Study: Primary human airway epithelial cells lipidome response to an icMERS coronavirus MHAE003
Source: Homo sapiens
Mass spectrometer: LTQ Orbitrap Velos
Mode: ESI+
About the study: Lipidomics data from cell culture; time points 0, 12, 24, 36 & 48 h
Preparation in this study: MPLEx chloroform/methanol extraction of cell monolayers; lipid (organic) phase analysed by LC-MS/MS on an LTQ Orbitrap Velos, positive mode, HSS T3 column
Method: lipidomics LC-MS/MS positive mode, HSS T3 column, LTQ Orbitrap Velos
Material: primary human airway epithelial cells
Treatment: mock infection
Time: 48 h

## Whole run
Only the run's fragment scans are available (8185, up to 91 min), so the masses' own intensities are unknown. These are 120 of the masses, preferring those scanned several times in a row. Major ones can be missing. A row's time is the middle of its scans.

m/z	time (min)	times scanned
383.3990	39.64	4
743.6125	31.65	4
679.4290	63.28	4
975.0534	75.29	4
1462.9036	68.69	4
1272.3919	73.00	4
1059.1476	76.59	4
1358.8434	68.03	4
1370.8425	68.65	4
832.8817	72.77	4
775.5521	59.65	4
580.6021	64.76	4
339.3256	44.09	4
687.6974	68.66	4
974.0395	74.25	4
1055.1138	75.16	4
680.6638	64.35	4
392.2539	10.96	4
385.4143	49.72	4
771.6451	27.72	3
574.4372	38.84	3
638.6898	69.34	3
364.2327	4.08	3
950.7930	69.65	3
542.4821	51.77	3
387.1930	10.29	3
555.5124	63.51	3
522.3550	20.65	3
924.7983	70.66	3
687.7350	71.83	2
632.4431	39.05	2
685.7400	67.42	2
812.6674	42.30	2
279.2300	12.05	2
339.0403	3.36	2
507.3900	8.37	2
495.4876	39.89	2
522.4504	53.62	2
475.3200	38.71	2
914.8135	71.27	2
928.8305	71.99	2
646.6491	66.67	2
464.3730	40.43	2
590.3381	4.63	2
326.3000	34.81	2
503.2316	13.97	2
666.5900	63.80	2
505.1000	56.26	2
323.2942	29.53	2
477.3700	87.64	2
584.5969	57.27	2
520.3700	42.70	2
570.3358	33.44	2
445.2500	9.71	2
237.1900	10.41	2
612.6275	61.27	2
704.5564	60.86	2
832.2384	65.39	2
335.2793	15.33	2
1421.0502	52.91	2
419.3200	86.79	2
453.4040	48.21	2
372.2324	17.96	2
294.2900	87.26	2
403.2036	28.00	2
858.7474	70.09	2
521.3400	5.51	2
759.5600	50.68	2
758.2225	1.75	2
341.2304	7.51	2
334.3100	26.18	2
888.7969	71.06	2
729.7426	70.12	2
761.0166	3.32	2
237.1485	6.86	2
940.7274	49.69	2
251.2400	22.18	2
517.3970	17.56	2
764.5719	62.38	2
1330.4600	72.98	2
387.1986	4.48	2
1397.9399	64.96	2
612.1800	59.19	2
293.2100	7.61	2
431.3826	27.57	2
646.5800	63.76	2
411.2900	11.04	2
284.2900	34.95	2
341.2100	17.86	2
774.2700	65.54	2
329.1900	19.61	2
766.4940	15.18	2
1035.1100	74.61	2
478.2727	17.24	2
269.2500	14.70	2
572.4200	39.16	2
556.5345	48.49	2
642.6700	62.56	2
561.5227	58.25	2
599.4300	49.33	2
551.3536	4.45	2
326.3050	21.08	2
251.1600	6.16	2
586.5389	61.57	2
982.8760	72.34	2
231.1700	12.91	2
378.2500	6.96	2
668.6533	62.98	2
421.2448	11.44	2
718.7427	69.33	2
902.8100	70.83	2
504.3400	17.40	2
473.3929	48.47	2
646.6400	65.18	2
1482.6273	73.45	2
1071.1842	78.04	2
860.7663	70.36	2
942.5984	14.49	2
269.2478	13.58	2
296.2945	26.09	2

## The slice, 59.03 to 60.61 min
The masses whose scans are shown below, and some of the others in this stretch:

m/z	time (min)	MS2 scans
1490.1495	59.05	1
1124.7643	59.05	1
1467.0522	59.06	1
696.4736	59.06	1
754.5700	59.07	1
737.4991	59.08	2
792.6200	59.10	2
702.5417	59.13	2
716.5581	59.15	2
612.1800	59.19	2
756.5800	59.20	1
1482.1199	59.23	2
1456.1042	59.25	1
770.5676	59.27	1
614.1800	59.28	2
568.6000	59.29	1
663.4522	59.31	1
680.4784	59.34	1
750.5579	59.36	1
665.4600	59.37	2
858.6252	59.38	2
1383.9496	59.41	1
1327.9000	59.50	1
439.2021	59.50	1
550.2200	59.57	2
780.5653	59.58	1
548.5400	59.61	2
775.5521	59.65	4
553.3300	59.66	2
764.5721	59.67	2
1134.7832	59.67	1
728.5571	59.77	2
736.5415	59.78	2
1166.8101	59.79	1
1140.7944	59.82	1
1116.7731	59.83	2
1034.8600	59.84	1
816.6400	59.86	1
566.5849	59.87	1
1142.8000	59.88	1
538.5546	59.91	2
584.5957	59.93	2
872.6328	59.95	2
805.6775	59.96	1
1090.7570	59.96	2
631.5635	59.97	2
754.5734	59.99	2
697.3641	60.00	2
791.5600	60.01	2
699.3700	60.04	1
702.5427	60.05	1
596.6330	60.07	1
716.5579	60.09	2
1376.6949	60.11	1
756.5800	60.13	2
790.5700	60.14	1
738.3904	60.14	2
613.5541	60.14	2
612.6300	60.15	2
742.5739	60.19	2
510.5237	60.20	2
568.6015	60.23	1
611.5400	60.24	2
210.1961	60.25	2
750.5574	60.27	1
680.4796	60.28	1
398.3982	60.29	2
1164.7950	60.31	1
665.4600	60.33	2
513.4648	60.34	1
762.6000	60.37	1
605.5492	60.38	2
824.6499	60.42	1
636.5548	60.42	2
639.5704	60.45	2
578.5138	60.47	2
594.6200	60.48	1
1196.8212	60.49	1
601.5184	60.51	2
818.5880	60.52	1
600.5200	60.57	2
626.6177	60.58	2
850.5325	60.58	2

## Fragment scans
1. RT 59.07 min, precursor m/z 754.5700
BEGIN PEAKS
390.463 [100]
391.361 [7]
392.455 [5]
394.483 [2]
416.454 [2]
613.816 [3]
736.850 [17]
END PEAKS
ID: Composition C43H81NO7P+; not identified further. A better scan would help confirm this. Some main peaks are unassigned, so the spectrum may be mixed.

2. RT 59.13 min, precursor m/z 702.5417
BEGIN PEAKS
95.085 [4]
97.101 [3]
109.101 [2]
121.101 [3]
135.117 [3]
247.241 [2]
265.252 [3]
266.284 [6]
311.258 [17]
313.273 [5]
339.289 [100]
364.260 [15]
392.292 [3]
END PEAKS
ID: Likely formula C39H76NO7P ([M+H]+, ion C39H77NO7P+). Likely class: Glycerophospholipids.
Peaks:
m/z 266.284 C18H36N+
m/z 311.258 C19H35O3+
m/z 313.273 C19H37O3+
m/z 339.289 C21H39O3+
m/z 364.260 C18H39NO4P+

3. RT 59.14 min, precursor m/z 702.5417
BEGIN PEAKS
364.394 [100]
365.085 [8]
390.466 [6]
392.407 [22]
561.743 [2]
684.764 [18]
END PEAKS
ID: Best ion formula, uncertain: C39H77NO7P+.
Peaks:
m/z 364.394 C25H50N+

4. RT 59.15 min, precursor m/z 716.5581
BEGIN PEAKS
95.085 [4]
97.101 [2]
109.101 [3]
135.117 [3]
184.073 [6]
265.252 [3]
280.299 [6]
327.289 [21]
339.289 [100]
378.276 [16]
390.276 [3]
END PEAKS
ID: Composition C40H79NO7P+; not identified further. Likely class: Glycerophospholipids.
Peaks:
m/z 184.073 C5H15NO4P+
m/z 280.299 C19H38N+
m/z 327.289 C20H39O3+
m/z 339.289 C21H39O3+
m/z 378.276 C19H41NO4P+

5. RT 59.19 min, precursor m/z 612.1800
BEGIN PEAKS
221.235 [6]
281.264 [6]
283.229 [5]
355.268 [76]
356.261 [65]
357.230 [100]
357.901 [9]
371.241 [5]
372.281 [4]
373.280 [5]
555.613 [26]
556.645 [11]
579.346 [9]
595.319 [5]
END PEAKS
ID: Likely siloxane background ion. A better scan would help confirm this.

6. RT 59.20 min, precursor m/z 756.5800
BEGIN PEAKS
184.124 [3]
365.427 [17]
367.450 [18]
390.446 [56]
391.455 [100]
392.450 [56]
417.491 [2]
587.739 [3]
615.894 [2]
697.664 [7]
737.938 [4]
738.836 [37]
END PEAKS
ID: Best ion formula, uncertain: C43H81NO7P+. What was isolated is the M+2 isotope of that ion.

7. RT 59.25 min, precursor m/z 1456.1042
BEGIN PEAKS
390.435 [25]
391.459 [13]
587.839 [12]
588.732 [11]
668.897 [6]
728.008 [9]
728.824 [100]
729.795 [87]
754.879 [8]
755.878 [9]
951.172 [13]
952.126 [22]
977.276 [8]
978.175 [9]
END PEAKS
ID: Best ion formula, uncertain: C82H157N2O14P2+. This ion alone may not settle the call. Some main peaks are unassigned, so the spectrum may be mixed.

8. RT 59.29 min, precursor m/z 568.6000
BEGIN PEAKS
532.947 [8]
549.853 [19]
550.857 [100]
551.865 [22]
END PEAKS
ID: Best ion formula, uncertain: C37H78NO2+. A better scan would help confirm this.

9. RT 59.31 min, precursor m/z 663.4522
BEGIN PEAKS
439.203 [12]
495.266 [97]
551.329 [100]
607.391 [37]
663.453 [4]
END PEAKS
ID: Likely Tris(2,4-di-tert-butylphenyl)phosphate, CC(C)(C)c1ccc(OP(=O)(Oc2ccc(C(C)(C)C)cc2C(C)(C)C)Oc2ccc(C(C)(C)C)cc2C(C)(C)C)c(C(C)(C)C)c1 (C42H63O4P, [M+H]+). Likely class: Organic phosphoric acids and derivatives.
Peaks:
m/z 439.203 C26H32O4P+
m/z 495.266 C30H40O4P+ loss of C12H24
m/z 551.329 C34H48O4P+ loss of C8H16
m/z 607.391 C38H56O4P+ loss of C4H8
m/z 663.453 C42H64O4P+ precursor
Structure candidates for C42H63O4P [M+H]+, most likely first:
Tris(2,4-di-tert-butylphenyl)phosphate, CC(C)(C)c1ccc(OP(=O)(Oc2ccc(C(C)(C)C)cc2C(C)(C)C)Oc2ccc(C(C)(C)C)cc2C(C)(C)C)c(C(C)(C)C)c1 0.80
tris(3,5-ditert-butylphenyl) phosphate, CC(C)(C)c1cc(OP(=O)(Oc2cc(C(C)(C)C)cc(C(C)(C)C)c2)Oc2cc(C(C)(C)C)cc(C(C)(C)C)c2)cc(C(C)(C)C)c1 0.04
something else 0.16

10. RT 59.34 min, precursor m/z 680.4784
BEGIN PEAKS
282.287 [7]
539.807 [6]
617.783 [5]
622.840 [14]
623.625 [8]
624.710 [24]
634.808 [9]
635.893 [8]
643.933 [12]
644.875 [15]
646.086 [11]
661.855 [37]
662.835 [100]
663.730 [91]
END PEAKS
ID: Best ion formula, uncertain: C42H67NO4P+. This ion alone may not settle the call. Some main peaks are unassigned, so the spectrum may be mixed.

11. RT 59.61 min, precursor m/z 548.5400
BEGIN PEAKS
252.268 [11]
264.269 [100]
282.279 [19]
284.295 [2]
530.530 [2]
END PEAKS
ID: ceramide; Cer 18:1;O2/18:0; C36H71NO3; [M+H-H2O]+.
Peaks:
m/z 252.268 C17H34N+
m/z 264.269 C18H34N+
m/z 282.279 C18H36NO+

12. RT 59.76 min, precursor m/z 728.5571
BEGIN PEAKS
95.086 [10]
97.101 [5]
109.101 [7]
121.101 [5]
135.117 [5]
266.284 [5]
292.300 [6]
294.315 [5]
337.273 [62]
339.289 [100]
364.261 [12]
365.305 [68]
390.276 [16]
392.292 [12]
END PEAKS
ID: Likely formula C41H78NO7P ([M+H]+, ion C41H79NO7P+).
Peaks:
m/z 95.086 C7H11+
m/z 97.101 C7H13+
m/z 109.101 C8H13+
m/z 121.101 C9H13+
m/z 135.117 C10H15+
m/z 266.284 C18H36N+
m/z 292.300 C20H38N+
m/z 294.315 C20H40N+
m/z 337.273 C21H37O3+
m/z 339.289 C21H39O3+
m/z 364.261 C18H39NO4P+
m/z 365.305 C23H41O3+
m/z 390.276 C20H41NO4P+

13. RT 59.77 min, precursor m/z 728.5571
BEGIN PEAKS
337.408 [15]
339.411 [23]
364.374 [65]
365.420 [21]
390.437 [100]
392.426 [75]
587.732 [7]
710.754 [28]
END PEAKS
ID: Best ion formula, uncertain: C41H79NO7P+. Some main peaks are unassigned, so the spectrum may be mixed.

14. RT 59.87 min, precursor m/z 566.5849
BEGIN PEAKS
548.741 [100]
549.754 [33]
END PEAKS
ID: Composition C37H76NO2+; not identified further. A better scan would help confirm this.

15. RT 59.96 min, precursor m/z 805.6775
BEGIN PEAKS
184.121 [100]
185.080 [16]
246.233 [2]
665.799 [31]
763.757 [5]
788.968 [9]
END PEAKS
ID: Best ion formula, uncertain: C45H94N2O7P+. A better scan would help confirm this.
Peaks:
m/z 185.080 C9H13O4+

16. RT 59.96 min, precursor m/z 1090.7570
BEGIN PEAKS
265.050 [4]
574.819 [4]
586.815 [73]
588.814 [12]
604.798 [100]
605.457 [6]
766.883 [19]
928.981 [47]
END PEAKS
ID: Composition C58H108NO17+; not identified further. A better scan would help confirm this. Some main peaks are unassigned, so the spectrum may be mixed.

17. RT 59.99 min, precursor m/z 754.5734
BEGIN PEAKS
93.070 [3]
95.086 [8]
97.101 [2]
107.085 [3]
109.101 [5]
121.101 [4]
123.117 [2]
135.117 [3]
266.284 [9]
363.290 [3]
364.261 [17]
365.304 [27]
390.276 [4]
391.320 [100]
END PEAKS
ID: Composition C43H81NO7P+; not identified further. Likely class: Glycerophospholipids.
Peaks:
m/z 95.086 C7H11+
m/z 109.101 C8H13+
m/z 121.101 C9H13+
m/z 266.284 C18H36N+
m/z 364.261 C18H39NO4P+
m/z 365.304 C23H41O3+
m/z 390.276 C20H41NO4P+
m/z 391.320 C25H43O3+

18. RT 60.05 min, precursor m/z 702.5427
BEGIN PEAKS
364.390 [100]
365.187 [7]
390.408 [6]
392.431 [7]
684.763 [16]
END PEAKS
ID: Composition C39H77NO7P+; not identified further. A better scan would help confirm this.

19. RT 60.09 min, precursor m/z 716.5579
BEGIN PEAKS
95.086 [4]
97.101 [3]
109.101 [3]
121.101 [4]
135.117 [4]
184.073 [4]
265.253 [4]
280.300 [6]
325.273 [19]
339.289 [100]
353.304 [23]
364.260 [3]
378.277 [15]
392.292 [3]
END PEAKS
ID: Likely formula C40H78NO7P ([M+H]+, ion C40H79NO7P+). Likely class: Glycerophospholipids.
Peaks:
m/z 280.300 C19H38N+
m/z 325.273 C20H37O3+
m/z 339.289 C21H39O3+
m/z 353.304 C22H41O3+

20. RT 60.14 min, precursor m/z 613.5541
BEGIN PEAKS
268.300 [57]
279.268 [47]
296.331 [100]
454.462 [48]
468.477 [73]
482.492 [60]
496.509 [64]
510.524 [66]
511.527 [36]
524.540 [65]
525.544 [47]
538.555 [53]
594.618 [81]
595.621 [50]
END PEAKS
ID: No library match. No confident formula.

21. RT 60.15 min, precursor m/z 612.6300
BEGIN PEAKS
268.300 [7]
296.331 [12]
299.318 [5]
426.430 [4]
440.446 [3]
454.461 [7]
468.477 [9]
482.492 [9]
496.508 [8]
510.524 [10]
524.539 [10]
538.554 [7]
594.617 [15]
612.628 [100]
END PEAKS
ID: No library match. Formula candidates: C39H82NO3+, score 0.80. The first would be C39H81NO3 as [M+H]+. Assuming C39H82NO3+: peaks explained: 594.617 C39H80NO2+, 538.554 C35H72NO2+, 524.539 C34H70NO2+, 510.524 C33H68NO2+, 496.508 C32H66NO2+, 482.492 C31H64NO2+, 468.477 C30H62NO2+, 454.461 C29H60NO2+, 440.446 C28H58NO2+, 426.430 C27H56NO2+, 296.331 C20H42N+, 268.300 C18H38N+.

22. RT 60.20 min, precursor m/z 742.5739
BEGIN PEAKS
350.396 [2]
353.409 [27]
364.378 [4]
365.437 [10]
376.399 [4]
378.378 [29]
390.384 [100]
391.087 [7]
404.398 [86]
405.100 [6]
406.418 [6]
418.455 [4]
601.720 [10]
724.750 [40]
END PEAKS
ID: A weak lead: PC O-34:3, C42H80NO7P, [M+H]+.

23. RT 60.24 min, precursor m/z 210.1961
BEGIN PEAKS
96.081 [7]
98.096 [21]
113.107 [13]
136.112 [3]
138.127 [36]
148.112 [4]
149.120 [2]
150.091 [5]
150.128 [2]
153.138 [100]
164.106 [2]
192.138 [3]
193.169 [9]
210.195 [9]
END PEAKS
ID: Likely formula C12H23N3 ([M+H]+, ion C12H24N3+).
Peaks:
m/z 96.081 C6H10N+ loss of C6H14N2
m/z 98.096 C6H12N+ loss of C6H12N2
m/z 113.107 C6H13N2+ loss of C6H11N
m/z 138.127 C9H16N+ loss of C3H8N2
m/z 153.138 C9H17N2+ loss of C3H7N
m/z 193.169 C12H21N2+ loss of NH3
m/z 210.195 C12H24N3+ precursor

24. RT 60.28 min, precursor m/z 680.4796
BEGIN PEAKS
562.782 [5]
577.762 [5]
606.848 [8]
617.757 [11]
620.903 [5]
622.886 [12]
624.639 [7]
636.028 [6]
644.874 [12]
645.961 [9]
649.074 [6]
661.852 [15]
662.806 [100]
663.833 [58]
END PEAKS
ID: Best ion formula, uncertain: C42H67NO4P+. This ion alone may not settle the call. Some main peaks are unassigned, so the spectrum may be mixed.

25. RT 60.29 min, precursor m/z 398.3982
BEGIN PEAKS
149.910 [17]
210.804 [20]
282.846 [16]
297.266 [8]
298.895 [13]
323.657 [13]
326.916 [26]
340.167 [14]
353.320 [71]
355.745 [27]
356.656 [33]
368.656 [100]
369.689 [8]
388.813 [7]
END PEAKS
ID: Composition C25H52NO2+; not identified further. A better scan would help confirm this. Some main peaks are unassigned, so the spectrum may be mixed.

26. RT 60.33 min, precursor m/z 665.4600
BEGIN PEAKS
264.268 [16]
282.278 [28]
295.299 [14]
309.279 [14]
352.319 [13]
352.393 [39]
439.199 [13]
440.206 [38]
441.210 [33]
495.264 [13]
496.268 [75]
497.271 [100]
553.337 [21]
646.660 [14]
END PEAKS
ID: Best ion formula, uncertain: C42H64O4P+. What was isolated is the M+2 isotope of that ion.

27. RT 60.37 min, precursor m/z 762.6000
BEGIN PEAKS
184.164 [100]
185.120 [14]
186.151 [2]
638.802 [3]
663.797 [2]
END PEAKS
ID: Best ion formula, uncertain: C42H85NO8P+. Some main peaks are unassigned, so the spectrum may be mixed.

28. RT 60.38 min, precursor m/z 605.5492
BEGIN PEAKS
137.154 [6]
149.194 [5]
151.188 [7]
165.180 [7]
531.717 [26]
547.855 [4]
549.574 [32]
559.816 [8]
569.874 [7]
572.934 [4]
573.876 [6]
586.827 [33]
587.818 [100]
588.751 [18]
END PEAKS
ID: Composition C39H73O4+; not identified further. A better scan would help confirm this.

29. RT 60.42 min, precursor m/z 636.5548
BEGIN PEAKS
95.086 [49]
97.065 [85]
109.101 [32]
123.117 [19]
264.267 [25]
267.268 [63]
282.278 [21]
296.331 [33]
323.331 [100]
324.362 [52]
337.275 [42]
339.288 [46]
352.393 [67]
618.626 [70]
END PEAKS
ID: Composition C39H74NO5+; not identified further.
Peaks:
m/z 95.086 C7H11+
m/z 97.065 C6H9O+
m/z 109.101 C8H13+
m/z 123.117 C9H15+
m/z 264.267 C18H34N+
m/z 267.268 C18H35O+
m/z 282.278 C18H36NO+
m/z 296.331 C20H42N+
m/z 323.331 C22H43O+
m/z 324.362 C22H46N+
m/z 337.275 C21H37O3+
m/z 339.288 C21H39O3+
m/z 352.393 C24H50N+

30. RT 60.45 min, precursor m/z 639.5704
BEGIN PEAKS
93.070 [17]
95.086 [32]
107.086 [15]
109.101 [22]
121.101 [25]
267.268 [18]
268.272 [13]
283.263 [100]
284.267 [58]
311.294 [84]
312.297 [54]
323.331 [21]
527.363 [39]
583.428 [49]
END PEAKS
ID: Likely inorganic or metal-containing ion. A better scan would help confirm this.

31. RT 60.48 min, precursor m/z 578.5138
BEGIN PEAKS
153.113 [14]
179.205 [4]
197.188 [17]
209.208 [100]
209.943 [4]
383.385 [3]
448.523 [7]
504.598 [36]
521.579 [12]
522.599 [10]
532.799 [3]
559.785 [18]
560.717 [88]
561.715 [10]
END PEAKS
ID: Composition C36H68NO4+; not identified further. A better scan would help confirm this.

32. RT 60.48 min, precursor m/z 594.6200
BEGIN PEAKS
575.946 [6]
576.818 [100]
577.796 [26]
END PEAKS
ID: Likely inorganic or metal-containing ion. A better scan would help confirm this.

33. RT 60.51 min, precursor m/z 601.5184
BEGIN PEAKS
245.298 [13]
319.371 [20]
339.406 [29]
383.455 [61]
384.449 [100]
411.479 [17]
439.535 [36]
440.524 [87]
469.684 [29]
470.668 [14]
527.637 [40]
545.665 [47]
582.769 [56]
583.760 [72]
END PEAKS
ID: Best ion formula, uncertain: C39H69O4+. A better scan would help confirm this. Some main peaks are unassigned, so the spectrum may be mixed.

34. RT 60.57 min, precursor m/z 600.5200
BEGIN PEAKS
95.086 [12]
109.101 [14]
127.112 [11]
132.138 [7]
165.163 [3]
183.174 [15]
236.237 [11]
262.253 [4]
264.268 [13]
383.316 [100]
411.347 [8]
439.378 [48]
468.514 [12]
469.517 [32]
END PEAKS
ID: Lipid: TG 32:0 (C35H66O6, [M+NH4]+).
Peaks:
m/z 95.086 C7H11+
m/z 109.101 C8H13+
m/z 127.112 C8H15O+
m/z 132.138 C7H18NO+
m/z 183.174 C12H23O+
m/z 236.237 C16H30N+
m/z 262.253 C18H32N+
m/z 264.268 C18H34N+
m/z 383.316 C23H43O4+
m/z 411.347 C25H47O4+ loss of C10H23NO2
m/z 439.378 C27H51O4+ loss of C8H19NO2
m/z 468.514 C31H66NO+ loss of C4H4O5

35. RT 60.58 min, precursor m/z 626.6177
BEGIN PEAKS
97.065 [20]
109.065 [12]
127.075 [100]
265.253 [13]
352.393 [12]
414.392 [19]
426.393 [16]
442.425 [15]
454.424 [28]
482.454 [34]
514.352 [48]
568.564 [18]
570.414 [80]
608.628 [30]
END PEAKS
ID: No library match. No confident formula.

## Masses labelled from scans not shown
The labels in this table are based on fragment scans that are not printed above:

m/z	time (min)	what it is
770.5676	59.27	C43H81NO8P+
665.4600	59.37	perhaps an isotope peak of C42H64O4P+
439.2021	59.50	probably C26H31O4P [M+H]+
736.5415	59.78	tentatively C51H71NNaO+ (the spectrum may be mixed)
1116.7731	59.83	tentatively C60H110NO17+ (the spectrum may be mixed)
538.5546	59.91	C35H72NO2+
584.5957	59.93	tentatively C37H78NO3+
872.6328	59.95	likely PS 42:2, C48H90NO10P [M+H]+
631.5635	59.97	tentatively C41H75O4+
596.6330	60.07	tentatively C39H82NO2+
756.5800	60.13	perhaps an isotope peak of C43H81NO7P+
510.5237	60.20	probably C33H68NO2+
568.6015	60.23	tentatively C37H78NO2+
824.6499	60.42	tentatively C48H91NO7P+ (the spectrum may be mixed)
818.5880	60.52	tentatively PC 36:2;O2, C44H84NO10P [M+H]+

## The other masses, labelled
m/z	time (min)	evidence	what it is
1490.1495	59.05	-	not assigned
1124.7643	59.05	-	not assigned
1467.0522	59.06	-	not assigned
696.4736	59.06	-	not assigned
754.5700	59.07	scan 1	probably C43H81NO7P+ (the spectrum may be mixed)
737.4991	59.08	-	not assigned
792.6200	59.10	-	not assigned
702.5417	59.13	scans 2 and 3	probably C39H76NO7P [M+H]+
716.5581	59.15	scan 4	C40H79NO7P+
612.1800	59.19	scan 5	probably a siloxane background ion
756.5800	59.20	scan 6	perhaps an isotope peak of C43H81NO7P+
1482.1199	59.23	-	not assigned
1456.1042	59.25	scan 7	tentatively C82H157N2O14P2+ (the spectrum may be mixed)
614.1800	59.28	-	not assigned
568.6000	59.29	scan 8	tentatively C37H78NO2+
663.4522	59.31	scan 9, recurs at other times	likely Tris(2,4-di-tert-butylphenyl)phosphate, C42H63O4P [M+H]+, usually a lab contaminant (perhaps background, or a peak's tail)
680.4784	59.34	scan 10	tentatively C42H67NO4P+ (the spectrum may be mixed)
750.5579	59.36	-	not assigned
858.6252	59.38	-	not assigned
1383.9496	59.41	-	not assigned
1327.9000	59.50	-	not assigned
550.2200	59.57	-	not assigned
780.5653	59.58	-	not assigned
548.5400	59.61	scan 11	Cer 18:1;O2/18:0, C36H71NO3 [M+H-H2O]+
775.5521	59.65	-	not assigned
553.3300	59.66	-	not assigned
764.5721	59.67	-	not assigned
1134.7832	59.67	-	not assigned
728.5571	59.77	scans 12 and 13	probably C41H78NO7P [M+H]+
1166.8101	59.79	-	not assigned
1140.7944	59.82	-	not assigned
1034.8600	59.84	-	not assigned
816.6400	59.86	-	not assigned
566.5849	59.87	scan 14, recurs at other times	probably C37H76NO2+ (perhaps background, or a peak's tail)
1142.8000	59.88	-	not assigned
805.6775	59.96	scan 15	tentatively C45H94N2O7P+
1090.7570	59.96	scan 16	probably C58H108NO17+ (the spectrum may be mixed)
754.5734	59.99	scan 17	C43H81NO7P+
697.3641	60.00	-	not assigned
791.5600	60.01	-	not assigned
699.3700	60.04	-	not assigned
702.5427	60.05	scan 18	probably C39H77NO7P+
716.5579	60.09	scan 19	probably C40H78NO7P [M+H]+
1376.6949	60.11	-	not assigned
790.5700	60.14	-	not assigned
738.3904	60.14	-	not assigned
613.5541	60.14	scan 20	not assigned
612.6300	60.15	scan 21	not assigned
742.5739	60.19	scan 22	tentatively PC O-34:3, C42H80NO7P [M+H]+
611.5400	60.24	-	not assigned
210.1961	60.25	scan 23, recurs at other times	probably C12H23N3 [M+H]+ (perhaps background, or a peak's tail)
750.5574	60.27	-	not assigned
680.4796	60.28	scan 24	tentatively C42H67NO4P+ (the spectrum may be mixed)
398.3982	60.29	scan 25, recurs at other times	probably C25H52NO2+ (the spectrum may be mixed) (perhaps background, or a peak's tail)
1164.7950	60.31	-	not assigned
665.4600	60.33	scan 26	perhaps an isotope peak of C42H64O4P+
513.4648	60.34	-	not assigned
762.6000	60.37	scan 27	tentatively C42H85NO8P+ (the spectrum may be mixed)
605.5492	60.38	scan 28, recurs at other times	probably C39H73O4+ (perhaps background, or a peak's tail)
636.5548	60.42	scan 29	C39H74NO5+
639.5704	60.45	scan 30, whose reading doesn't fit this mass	not assigned
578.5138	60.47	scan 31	probably C36H68NO4+
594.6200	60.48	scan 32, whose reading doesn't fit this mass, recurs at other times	not assigned (perhaps background, or a peak's tail)
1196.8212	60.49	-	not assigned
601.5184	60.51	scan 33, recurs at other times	tentatively C39H69O4+ (the spectrum may be mixed) (perhaps background, or a peak's tail)
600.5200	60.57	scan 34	TG 32:0, C35H66O6 [M+NH4]+
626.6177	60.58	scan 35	not assigned
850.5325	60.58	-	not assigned